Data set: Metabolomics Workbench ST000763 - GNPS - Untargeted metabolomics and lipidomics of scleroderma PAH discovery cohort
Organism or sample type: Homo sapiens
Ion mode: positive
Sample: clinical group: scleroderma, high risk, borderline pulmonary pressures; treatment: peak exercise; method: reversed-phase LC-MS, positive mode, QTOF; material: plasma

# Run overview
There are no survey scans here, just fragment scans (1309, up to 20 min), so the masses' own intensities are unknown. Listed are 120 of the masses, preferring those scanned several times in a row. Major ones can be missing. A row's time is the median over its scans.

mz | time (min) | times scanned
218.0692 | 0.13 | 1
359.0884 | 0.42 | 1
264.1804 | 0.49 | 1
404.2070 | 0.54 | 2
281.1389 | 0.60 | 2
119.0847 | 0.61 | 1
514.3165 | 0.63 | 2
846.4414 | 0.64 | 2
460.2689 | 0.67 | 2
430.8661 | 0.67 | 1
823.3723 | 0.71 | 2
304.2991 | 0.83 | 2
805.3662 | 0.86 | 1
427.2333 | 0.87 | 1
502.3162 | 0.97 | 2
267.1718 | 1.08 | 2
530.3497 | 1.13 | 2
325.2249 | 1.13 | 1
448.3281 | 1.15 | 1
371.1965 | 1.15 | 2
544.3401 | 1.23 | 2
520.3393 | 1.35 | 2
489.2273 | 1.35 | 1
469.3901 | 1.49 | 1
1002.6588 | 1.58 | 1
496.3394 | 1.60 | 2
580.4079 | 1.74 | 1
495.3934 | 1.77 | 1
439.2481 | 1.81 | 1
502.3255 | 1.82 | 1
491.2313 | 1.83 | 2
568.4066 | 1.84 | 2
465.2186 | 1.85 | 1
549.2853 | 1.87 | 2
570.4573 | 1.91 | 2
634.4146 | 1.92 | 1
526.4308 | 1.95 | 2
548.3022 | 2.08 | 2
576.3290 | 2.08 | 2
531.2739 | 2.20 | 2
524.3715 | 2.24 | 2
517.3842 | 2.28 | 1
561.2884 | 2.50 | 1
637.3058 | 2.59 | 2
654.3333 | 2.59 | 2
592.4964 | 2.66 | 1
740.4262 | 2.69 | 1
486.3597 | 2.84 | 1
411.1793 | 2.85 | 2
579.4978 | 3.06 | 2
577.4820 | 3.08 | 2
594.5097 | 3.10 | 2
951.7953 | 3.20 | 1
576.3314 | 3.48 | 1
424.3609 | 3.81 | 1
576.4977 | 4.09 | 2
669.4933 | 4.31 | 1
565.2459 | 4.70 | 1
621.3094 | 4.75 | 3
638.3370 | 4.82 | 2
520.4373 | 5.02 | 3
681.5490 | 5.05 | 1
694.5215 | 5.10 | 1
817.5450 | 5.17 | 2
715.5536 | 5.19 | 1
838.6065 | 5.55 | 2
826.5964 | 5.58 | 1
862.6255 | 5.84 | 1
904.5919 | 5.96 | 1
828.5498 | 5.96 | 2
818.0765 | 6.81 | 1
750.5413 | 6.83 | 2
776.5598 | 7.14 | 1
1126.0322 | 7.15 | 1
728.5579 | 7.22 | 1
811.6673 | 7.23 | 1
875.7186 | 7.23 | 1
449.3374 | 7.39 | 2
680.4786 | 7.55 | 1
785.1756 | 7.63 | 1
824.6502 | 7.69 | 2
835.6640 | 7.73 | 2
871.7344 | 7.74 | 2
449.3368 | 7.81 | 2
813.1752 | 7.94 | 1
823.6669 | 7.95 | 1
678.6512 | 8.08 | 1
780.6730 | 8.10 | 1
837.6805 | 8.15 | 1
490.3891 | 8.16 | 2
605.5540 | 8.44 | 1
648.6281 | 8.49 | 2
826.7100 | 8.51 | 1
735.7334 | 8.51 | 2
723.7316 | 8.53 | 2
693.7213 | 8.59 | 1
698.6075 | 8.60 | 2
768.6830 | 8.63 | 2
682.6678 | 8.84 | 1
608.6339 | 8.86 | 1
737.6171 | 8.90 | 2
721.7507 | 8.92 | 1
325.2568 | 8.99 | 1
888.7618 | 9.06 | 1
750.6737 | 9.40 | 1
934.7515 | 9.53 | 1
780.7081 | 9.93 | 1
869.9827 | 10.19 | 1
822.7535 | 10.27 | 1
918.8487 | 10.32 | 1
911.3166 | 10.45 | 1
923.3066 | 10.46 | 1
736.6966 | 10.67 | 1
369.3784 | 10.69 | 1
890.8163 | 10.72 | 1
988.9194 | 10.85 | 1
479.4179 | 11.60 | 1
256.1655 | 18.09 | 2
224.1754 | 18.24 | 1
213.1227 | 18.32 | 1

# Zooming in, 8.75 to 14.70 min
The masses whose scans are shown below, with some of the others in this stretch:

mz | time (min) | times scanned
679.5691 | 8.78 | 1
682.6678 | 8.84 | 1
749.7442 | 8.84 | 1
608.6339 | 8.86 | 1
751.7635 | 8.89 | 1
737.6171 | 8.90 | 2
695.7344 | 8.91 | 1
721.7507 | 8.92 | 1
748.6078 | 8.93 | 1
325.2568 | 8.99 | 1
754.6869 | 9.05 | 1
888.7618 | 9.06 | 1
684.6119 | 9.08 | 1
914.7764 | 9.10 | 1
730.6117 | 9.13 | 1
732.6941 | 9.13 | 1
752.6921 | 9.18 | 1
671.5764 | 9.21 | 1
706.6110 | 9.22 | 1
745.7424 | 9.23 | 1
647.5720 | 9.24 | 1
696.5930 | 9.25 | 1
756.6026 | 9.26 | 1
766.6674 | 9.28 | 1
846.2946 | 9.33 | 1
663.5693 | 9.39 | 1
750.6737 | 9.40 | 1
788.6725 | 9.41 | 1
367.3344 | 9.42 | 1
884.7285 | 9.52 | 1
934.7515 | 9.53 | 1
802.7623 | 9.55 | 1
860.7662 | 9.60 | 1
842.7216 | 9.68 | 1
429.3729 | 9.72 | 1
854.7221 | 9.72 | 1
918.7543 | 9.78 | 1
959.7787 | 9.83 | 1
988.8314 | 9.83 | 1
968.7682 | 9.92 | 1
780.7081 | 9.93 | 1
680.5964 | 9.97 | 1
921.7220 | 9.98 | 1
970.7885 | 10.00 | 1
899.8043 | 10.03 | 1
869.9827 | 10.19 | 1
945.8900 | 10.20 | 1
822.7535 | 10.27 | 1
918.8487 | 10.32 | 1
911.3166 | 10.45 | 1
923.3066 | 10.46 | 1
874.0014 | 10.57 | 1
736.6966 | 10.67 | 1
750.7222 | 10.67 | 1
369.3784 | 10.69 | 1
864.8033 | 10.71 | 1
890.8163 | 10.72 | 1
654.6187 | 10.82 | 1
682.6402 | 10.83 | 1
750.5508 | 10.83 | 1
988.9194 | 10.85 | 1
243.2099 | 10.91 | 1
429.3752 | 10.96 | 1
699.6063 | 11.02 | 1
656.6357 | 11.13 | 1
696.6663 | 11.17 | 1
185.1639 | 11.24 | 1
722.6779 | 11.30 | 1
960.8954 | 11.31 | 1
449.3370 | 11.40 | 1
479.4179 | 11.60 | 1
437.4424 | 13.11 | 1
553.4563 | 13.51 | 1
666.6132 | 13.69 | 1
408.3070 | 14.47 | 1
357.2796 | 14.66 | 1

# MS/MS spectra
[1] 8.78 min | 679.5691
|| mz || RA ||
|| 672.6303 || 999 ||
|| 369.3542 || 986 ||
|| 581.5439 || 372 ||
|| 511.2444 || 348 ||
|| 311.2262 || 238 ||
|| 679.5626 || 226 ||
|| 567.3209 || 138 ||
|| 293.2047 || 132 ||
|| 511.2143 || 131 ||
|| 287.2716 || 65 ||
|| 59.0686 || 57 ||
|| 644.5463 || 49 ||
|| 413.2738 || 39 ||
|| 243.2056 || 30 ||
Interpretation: Best ion formula, uncertain: C45H75O4+. This scan alone may not settle the call.

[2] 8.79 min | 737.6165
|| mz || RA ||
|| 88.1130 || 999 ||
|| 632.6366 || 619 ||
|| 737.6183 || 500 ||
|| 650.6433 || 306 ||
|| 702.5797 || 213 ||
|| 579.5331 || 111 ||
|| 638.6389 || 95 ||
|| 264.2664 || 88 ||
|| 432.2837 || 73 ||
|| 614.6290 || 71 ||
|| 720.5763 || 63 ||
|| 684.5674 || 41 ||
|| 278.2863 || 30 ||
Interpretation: Mass differences fit H2O + NH3 to 702.5797. By mass alone: 88.1130 C5H14N+.

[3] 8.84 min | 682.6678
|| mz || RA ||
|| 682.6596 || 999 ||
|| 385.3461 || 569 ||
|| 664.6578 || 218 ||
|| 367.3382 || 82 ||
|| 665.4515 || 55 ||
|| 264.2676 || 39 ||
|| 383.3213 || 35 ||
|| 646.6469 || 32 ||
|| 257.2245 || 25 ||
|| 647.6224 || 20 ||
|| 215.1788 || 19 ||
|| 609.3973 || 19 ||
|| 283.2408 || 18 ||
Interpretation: Ranked ion formulas (unconfirmed): C43H88NO4+ 0.94. The first would be C43H87NO4 as [M+H]+. Under C43H88NO4+: assigned product ions: 664.6578 C43H86NO3+, 646.6469 C43H84NO2+, 367.3382 C27H43+, 264.2676 C18H34N+. Mass differences fit H2O to 664.6578.

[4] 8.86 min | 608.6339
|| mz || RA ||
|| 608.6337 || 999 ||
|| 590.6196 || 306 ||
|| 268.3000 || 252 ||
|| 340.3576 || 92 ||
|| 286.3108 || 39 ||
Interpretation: C40H82NO2+; most likely C40H81NO2 as [M+H]+. No structure assigned. Confidence 1.00. Likely class: Fatty Acyls.
Fragment ions: 268.3000 C18H38N+; 286.3108 C18H40NO+; 340.3576 C22H46NO+; 608.6337 C40H82NO2+ precursor

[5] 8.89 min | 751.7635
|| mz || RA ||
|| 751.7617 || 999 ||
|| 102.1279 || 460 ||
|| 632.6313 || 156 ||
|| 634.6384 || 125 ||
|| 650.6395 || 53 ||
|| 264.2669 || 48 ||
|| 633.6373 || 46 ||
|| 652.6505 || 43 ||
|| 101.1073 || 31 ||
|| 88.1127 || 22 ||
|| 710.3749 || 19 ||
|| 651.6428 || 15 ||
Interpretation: Ranked ion formulas (unconfirmed): C48H99N2O3+ 0.14. By mass alone: 102.1279 C6H16N+, 101.1073 C5H13N2+.

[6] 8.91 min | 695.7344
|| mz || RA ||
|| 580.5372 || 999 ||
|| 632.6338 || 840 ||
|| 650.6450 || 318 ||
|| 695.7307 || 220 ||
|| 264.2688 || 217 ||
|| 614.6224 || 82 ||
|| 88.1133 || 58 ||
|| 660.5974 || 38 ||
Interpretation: Reads as inorganic or metal-containing ion. Confidence 0.80.

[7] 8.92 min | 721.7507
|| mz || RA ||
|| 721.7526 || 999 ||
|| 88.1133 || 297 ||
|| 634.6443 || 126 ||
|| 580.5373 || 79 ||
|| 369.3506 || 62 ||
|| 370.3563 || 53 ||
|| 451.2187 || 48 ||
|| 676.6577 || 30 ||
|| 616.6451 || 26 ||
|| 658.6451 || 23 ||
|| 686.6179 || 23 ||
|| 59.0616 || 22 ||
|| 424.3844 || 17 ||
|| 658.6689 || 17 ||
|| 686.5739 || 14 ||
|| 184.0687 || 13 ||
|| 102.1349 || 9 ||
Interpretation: By mass alone: 88.1133 C5H14N+, 59.0616 C2H7N2+.

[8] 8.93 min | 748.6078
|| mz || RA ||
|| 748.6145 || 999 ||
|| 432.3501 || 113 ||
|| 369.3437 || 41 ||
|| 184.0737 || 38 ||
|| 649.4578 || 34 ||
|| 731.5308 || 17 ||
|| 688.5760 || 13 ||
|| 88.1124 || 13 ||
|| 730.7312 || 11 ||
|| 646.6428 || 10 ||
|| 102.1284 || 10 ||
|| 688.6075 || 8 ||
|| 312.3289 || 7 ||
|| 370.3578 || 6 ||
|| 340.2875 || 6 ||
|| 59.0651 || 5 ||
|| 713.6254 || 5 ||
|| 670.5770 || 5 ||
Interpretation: By mass alone: 102.1284 C6H16N+, 88.1124 C5H14N+.

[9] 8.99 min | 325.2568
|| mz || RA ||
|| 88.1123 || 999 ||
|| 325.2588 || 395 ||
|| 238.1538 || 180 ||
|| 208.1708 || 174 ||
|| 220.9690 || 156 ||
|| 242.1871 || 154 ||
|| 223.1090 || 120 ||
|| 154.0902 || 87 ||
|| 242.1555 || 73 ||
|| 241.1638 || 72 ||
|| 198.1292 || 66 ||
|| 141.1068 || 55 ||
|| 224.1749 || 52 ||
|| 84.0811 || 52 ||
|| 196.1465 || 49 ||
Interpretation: By mass alone: 88.1123 C5H14N+, 84.0811 C5H10N+.

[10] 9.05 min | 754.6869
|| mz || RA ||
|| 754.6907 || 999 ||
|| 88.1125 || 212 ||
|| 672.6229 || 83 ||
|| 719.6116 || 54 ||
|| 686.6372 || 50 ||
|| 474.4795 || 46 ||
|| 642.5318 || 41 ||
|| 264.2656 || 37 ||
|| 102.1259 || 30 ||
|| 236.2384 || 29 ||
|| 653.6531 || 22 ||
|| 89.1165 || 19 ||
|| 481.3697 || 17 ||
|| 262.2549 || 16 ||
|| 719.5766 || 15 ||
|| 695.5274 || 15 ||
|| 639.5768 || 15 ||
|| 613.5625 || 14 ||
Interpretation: Composition C46H92NO6+; not identified further. Confidence 0.94. Likely class: Glycerolipids. This scan alone may not settle the call.
Fragment ions: 236.2384 C16H30N+; 262.2549 C18H32N+; 754.6907 C46H92NO6+ precursor

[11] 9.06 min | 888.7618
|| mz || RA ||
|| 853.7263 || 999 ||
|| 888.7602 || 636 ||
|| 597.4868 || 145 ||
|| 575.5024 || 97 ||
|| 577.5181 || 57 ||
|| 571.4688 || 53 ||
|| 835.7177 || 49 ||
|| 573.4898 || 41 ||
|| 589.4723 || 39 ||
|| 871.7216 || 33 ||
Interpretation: C55H102NO7+; most likely C55H98O7 as [M+NH4]+. No structure assigned. Confidence 0.97. Likely class: Glycerolipids.
Fragment ions: 573.4898 C37H65O4+; 575.5024 C37H67O4+; 577.5181 C37H69O4+; 835.7177 C55H95O5+ (2 H2O + NH3 lost); 853.7263 C55H97O6+ (H2O + NH3 lost); 888.7602 C55H102NO7+ precursor

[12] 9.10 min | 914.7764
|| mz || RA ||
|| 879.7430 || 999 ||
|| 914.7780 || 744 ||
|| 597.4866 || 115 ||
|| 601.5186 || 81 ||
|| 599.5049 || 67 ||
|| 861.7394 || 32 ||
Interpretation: Best ion formula, uncertain: C57H104NO7+.
Fragment ions: 597.4866 C39H65O4+; 599.5049 C39H67O4+; 601.5186 C39H69O4+; 879.7430 C57H99O6+ (H2O + NH3 lost); 914.7780 C57H104NO7+ precursor

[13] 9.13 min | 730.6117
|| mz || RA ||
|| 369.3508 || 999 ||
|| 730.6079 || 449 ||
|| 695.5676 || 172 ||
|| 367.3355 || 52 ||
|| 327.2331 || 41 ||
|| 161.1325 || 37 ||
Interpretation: Probably CE 22:6;O, C49H76O3, as [M+NH4]+. Confidence 0.85.
Fragment ions: 327.2331 C22H31O2+; 367.3355 C27H43+; 369.3508 C27H45+; 730.6079 C49H80NO3+ precursor

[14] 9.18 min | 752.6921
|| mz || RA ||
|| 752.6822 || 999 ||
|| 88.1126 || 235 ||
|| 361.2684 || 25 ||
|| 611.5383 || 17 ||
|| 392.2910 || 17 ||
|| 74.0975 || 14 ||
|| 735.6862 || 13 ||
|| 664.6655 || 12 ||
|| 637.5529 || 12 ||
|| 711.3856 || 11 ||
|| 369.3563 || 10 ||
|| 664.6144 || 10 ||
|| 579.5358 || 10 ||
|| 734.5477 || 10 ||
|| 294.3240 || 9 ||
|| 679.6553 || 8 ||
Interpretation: By mass alone: 88.1126 C5H14N+, 74.0975 C4H12N+.

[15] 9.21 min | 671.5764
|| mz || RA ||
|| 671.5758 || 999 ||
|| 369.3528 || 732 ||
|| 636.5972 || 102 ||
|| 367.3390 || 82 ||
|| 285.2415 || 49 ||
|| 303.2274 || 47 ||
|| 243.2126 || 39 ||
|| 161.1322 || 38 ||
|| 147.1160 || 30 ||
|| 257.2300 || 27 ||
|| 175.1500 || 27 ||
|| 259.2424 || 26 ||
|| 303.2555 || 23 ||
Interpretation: Probably CE 20:5, C47H74O2, as [M+H]+. Confidence 0.73.
Fragment ions: 147.1160 C11H15+; 161.1322 C12H17+; 243.2126 C18H27+; 367.3390 C27H43+; 369.3528 C27H45+; 671.5758 C47H75O2+ precursor

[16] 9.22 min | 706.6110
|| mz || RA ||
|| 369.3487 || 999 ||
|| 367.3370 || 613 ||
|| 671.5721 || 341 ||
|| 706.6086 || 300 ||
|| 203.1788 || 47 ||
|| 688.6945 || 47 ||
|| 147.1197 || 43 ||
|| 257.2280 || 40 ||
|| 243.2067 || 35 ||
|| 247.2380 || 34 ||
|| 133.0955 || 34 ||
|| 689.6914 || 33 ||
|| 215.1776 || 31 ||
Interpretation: Best ion formula, uncertain: C47H80NO3+. This scan alone may not settle the call.

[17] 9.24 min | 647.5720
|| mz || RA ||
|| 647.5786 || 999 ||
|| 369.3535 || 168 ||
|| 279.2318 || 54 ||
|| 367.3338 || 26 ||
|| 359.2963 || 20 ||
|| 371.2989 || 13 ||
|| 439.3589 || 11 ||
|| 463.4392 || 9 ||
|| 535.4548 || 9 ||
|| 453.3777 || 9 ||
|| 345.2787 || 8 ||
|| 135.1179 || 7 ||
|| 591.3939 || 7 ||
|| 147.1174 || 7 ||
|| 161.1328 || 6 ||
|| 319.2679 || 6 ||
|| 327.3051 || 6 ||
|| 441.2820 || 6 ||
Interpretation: Tentatively the lipid CE 18:3 (C45H74O2, [M+H]+). Confidence 0.51.
Fragment ions: 135.1179 C10H15+; 147.1174 C11H15+; 279.2318 C18H31O2+; 345.2787 C23H37O2+; 359.2963 C24H39O2+; 369.3535 C27H45+; 439.3589 C30H47O2+; 535.4548 C37H59O2+ (C8H16 lost); 647.5786 C45H75O2+ precursor

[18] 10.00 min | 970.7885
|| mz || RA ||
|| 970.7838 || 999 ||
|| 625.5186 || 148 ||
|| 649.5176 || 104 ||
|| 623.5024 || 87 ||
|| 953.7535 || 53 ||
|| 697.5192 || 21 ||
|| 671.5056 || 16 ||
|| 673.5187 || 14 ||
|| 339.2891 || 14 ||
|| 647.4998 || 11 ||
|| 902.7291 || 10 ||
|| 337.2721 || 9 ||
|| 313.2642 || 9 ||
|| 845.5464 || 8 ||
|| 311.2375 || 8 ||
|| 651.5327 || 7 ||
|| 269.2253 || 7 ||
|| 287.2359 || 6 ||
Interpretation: Composition C63H104NO6+; not identified further. Confidence 0.99. Likely class: Glycerolipids.
Fragment ions: 269.2253 C20H29+; 311.2375 C22H31O+; 337.2721 C21H37O3+; 339.2891 C21H39O3+; 623.5024 C41H67O4+; 625.5186 C41H69O4+; 649.5176 C43H69O4+; 651.5327 C43H71O4+; 671.5056 C45H67O4+; 673.5187 C45H69O4+; 697.5192 C47H69O4+; 902.7291 C58H96NO6+ (C5H8 lost); 970.7838 C63H104NO6+ precursor

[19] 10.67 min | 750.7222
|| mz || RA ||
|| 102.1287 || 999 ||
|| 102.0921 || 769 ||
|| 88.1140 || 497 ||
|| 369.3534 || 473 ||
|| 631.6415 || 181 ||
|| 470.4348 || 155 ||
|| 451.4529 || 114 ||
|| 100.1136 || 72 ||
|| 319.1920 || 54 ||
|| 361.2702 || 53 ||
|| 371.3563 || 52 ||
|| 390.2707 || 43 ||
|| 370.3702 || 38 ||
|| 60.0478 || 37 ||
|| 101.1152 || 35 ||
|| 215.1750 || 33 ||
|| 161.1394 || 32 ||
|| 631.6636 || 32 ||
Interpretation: By mass alone: 102.1287 C6H16N+, 102.0921 C5H12NO+.

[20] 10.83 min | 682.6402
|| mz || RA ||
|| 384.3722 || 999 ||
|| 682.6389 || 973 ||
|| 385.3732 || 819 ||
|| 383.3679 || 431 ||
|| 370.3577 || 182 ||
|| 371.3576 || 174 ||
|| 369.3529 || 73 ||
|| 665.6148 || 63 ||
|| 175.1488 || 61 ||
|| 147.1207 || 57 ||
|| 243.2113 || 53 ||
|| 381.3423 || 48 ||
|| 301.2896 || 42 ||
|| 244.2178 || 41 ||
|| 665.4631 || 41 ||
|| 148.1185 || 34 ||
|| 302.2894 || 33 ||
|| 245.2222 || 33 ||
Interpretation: Best ion formula, uncertain: C46H82NO2+. The selected precursor is its M+2 isotope peak. Confidence 0.62.

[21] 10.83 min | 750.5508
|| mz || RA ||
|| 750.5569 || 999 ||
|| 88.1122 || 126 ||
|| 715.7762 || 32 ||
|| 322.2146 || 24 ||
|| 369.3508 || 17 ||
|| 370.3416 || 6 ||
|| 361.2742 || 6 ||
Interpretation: Ranked ion formulas (unconfirmed): C43H76NO9+ 0.21. By mass alone: 88.1122 C5H14N+.

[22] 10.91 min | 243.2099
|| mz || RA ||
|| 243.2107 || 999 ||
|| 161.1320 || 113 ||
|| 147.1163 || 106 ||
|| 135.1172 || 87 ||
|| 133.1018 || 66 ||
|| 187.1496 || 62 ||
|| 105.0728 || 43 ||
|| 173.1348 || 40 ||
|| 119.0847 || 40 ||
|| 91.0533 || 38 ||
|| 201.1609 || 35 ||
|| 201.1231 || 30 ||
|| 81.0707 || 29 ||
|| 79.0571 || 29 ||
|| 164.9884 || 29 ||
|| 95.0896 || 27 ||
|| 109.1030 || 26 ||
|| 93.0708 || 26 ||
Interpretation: Composition C18H27+; not identified further. Confidence 0.92.
Fragment ions: 81.0707 C6H9+ (C12H18 lost); 91.0533 C7H7+ (C11H20 lost); 93.0708 C7H9+ (C11H18 lost); 119.0847 C9H11+ (C9H16 lost); 133.1018 C10H13+ (C8H14 lost); 135.1172 C10H15+ (C8H12 lost); 147.1163 C11H15+ (C7H12 lost); 161.1320 C12H17+ (C6H10 lost); 187.1496 C14H19+ (C4H8 lost); 243.2107 C18H27+ precursor

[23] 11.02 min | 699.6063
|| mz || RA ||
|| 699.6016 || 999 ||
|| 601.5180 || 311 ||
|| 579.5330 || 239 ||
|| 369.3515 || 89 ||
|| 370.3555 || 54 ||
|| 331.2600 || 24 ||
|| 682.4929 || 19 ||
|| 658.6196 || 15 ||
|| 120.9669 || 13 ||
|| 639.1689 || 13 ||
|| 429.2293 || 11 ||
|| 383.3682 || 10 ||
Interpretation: Reads as inorganic or metal-containing ion. Confidence 0.80.

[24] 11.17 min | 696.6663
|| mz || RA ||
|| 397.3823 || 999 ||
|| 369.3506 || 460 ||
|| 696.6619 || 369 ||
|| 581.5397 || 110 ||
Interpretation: [M+NH4]+ of C47H82O2: SE 29:1/18:1, CCCCCCCCC=CCCCCCCCC(=O)OC1CCC2(C)C(=CCC3C2CCC2(C)C(C(C)CCC(CC)C(C)C)CCC32)C1, or an isomer much like it. Confidence 0.97. Likely class: Steroids and steroid derivatives.
Possible structures for C47H82O2 [M+NH4]+ (probability): SE 29:1/18:1, CCCCCCCCC=CCCCCCCCC(=O)OC1CCC2(C)C(=CCC3C2CCC2(C)C(C(C)CCC(CC)C(C)C)CCC32)C1 (29%); other (71%)
Fragment ions: 369.3506 C27H45+; 397.3823 C29H49+; 696.6619 C47H86NO2+ precursor

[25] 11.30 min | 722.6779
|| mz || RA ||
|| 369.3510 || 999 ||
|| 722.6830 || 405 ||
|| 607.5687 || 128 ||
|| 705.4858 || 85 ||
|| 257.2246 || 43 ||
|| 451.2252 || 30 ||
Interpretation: CE 22:2, C49H84O2, [M+NH4]+; cholesteryl ester by its class-specific fragments. Double-bond position and branching are not determined.
Fragment ions: 369.3510 C27H45+; 607.5687 C42H73NO+•; 722.6830 C49H88NO2+ precursor

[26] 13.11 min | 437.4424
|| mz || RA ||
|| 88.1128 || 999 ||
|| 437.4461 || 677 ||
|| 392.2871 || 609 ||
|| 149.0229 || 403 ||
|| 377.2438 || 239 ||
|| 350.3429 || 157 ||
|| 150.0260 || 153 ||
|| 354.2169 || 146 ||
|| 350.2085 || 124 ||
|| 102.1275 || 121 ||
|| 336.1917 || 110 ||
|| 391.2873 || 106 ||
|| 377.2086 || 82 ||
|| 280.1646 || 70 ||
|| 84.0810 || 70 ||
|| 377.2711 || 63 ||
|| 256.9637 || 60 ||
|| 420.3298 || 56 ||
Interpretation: By mass alone: 102.1275 C6H16N+, 88.1128 C5H14N+, 84.0810 C5H10N+.

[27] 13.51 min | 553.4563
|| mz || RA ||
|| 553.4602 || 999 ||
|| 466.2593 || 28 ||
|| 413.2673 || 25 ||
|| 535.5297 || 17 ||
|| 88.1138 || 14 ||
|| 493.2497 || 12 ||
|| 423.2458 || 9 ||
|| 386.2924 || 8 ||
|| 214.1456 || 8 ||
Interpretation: Best ion formula, uncertain: C35H62NaO3+. This ion alone may not settle the call.

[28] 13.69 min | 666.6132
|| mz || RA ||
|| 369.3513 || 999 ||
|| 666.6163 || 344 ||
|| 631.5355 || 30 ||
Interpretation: Level 4: C45H80NO2+.
Fragment ions: 369.3513 C27H45+; 666.6163 C45H80NO2+ precursor

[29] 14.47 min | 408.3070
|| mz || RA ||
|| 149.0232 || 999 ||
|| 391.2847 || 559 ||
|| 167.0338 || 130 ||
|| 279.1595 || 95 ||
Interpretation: C24H42NO4+; most likely C24H38O4 as [M+NH4]+. No structure assigned. Confidence 0.87. Likely class: Benzene and substituted derivatives.
Fragment ions: 149.0232 C8H5O3+; 167.0338 C8H7O4+; 279.1595 C16H23O4+ (C8H19N lost); 391.2847 C24H39O4+ (NH3 lost)

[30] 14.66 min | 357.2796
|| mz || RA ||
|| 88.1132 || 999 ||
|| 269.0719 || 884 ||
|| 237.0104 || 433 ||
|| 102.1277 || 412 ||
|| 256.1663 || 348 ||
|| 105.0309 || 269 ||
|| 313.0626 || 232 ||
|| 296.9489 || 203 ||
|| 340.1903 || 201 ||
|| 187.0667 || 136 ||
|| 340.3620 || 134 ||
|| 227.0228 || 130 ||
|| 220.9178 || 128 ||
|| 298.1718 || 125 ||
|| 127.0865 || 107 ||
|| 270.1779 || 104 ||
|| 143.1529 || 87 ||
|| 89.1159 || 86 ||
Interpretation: By mass alone: 102.1277 C6H16N+, 88.1132 C5H14N+.

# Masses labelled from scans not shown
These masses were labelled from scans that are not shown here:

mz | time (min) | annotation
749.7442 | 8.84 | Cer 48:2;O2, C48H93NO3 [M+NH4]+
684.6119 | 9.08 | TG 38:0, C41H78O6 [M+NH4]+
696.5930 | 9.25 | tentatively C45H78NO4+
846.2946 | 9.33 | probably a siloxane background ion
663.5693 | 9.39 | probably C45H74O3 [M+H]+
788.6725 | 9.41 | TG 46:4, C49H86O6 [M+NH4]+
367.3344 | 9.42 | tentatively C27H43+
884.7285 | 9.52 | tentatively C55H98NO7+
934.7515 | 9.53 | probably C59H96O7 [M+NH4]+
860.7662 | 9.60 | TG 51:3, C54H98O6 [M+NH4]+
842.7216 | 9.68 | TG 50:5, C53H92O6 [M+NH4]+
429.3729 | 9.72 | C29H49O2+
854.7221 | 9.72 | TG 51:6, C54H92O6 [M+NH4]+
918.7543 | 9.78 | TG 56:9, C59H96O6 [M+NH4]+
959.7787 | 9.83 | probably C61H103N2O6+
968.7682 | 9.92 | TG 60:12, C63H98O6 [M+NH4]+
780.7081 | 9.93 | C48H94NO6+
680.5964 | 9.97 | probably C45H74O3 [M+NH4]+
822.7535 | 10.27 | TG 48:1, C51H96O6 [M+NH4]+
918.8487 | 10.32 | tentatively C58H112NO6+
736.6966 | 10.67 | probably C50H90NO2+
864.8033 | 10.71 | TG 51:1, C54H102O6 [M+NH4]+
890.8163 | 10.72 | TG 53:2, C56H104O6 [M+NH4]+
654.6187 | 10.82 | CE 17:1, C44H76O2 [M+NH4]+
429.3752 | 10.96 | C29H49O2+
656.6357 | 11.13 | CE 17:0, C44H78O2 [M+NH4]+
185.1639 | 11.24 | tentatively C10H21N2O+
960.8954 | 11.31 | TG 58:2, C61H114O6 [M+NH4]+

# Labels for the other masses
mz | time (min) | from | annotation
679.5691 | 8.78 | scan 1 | tentatively C45H75O4+
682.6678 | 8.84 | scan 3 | not assigned
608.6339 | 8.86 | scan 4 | probably C40H81NO2 [M+H]+
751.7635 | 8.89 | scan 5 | not assigned
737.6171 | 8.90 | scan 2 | not assigned
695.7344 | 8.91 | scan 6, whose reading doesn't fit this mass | not assigned
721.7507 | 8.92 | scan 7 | not assigned
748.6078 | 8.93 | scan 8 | not assigned
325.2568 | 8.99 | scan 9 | not assigned
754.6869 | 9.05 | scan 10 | probably C46H92NO6+
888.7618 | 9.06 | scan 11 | probably C55H98O7 [M+NH4]+
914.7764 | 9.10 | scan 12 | tentatively C57H104NO7+
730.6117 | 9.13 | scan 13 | likely CE 22:6;O, C49H76O3 [M+NH4]+
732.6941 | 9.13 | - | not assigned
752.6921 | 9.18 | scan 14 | not assigned
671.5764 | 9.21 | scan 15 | likely CE 20:5, C47H74O2 [M+H]+
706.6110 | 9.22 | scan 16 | tentatively C47H80NO3+
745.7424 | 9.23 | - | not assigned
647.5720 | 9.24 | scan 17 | tentatively CE 18:3, C45H74O2 [M+H]+
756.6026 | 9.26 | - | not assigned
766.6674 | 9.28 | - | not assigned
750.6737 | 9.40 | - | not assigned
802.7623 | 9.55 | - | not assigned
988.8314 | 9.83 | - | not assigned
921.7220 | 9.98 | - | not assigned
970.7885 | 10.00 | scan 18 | C63H104NO6+
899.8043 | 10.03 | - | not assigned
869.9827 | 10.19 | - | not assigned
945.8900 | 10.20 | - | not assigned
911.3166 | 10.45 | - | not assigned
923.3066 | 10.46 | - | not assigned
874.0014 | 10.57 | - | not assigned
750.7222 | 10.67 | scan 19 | not assigned
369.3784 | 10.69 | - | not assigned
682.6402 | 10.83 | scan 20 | perhaps an isotope peak of C46H82NO2+
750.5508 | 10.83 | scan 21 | not assigned
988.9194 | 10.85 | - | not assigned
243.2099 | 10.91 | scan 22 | C18H27+
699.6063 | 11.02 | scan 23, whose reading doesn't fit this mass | not assigned
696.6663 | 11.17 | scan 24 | SE 29:1/18:1 or an isomer, C47H82O2 [M+NH4]+
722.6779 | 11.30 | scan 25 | CE 22:2, C49H84O2 [M+NH4]+
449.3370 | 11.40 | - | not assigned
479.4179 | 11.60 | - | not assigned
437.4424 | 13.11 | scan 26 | not assigned
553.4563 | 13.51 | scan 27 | tentatively C35H62NaO3+
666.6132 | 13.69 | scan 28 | C45H80NO2+
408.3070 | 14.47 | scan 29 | probably C24H38O4 [M+NH4]+
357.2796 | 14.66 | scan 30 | not assigned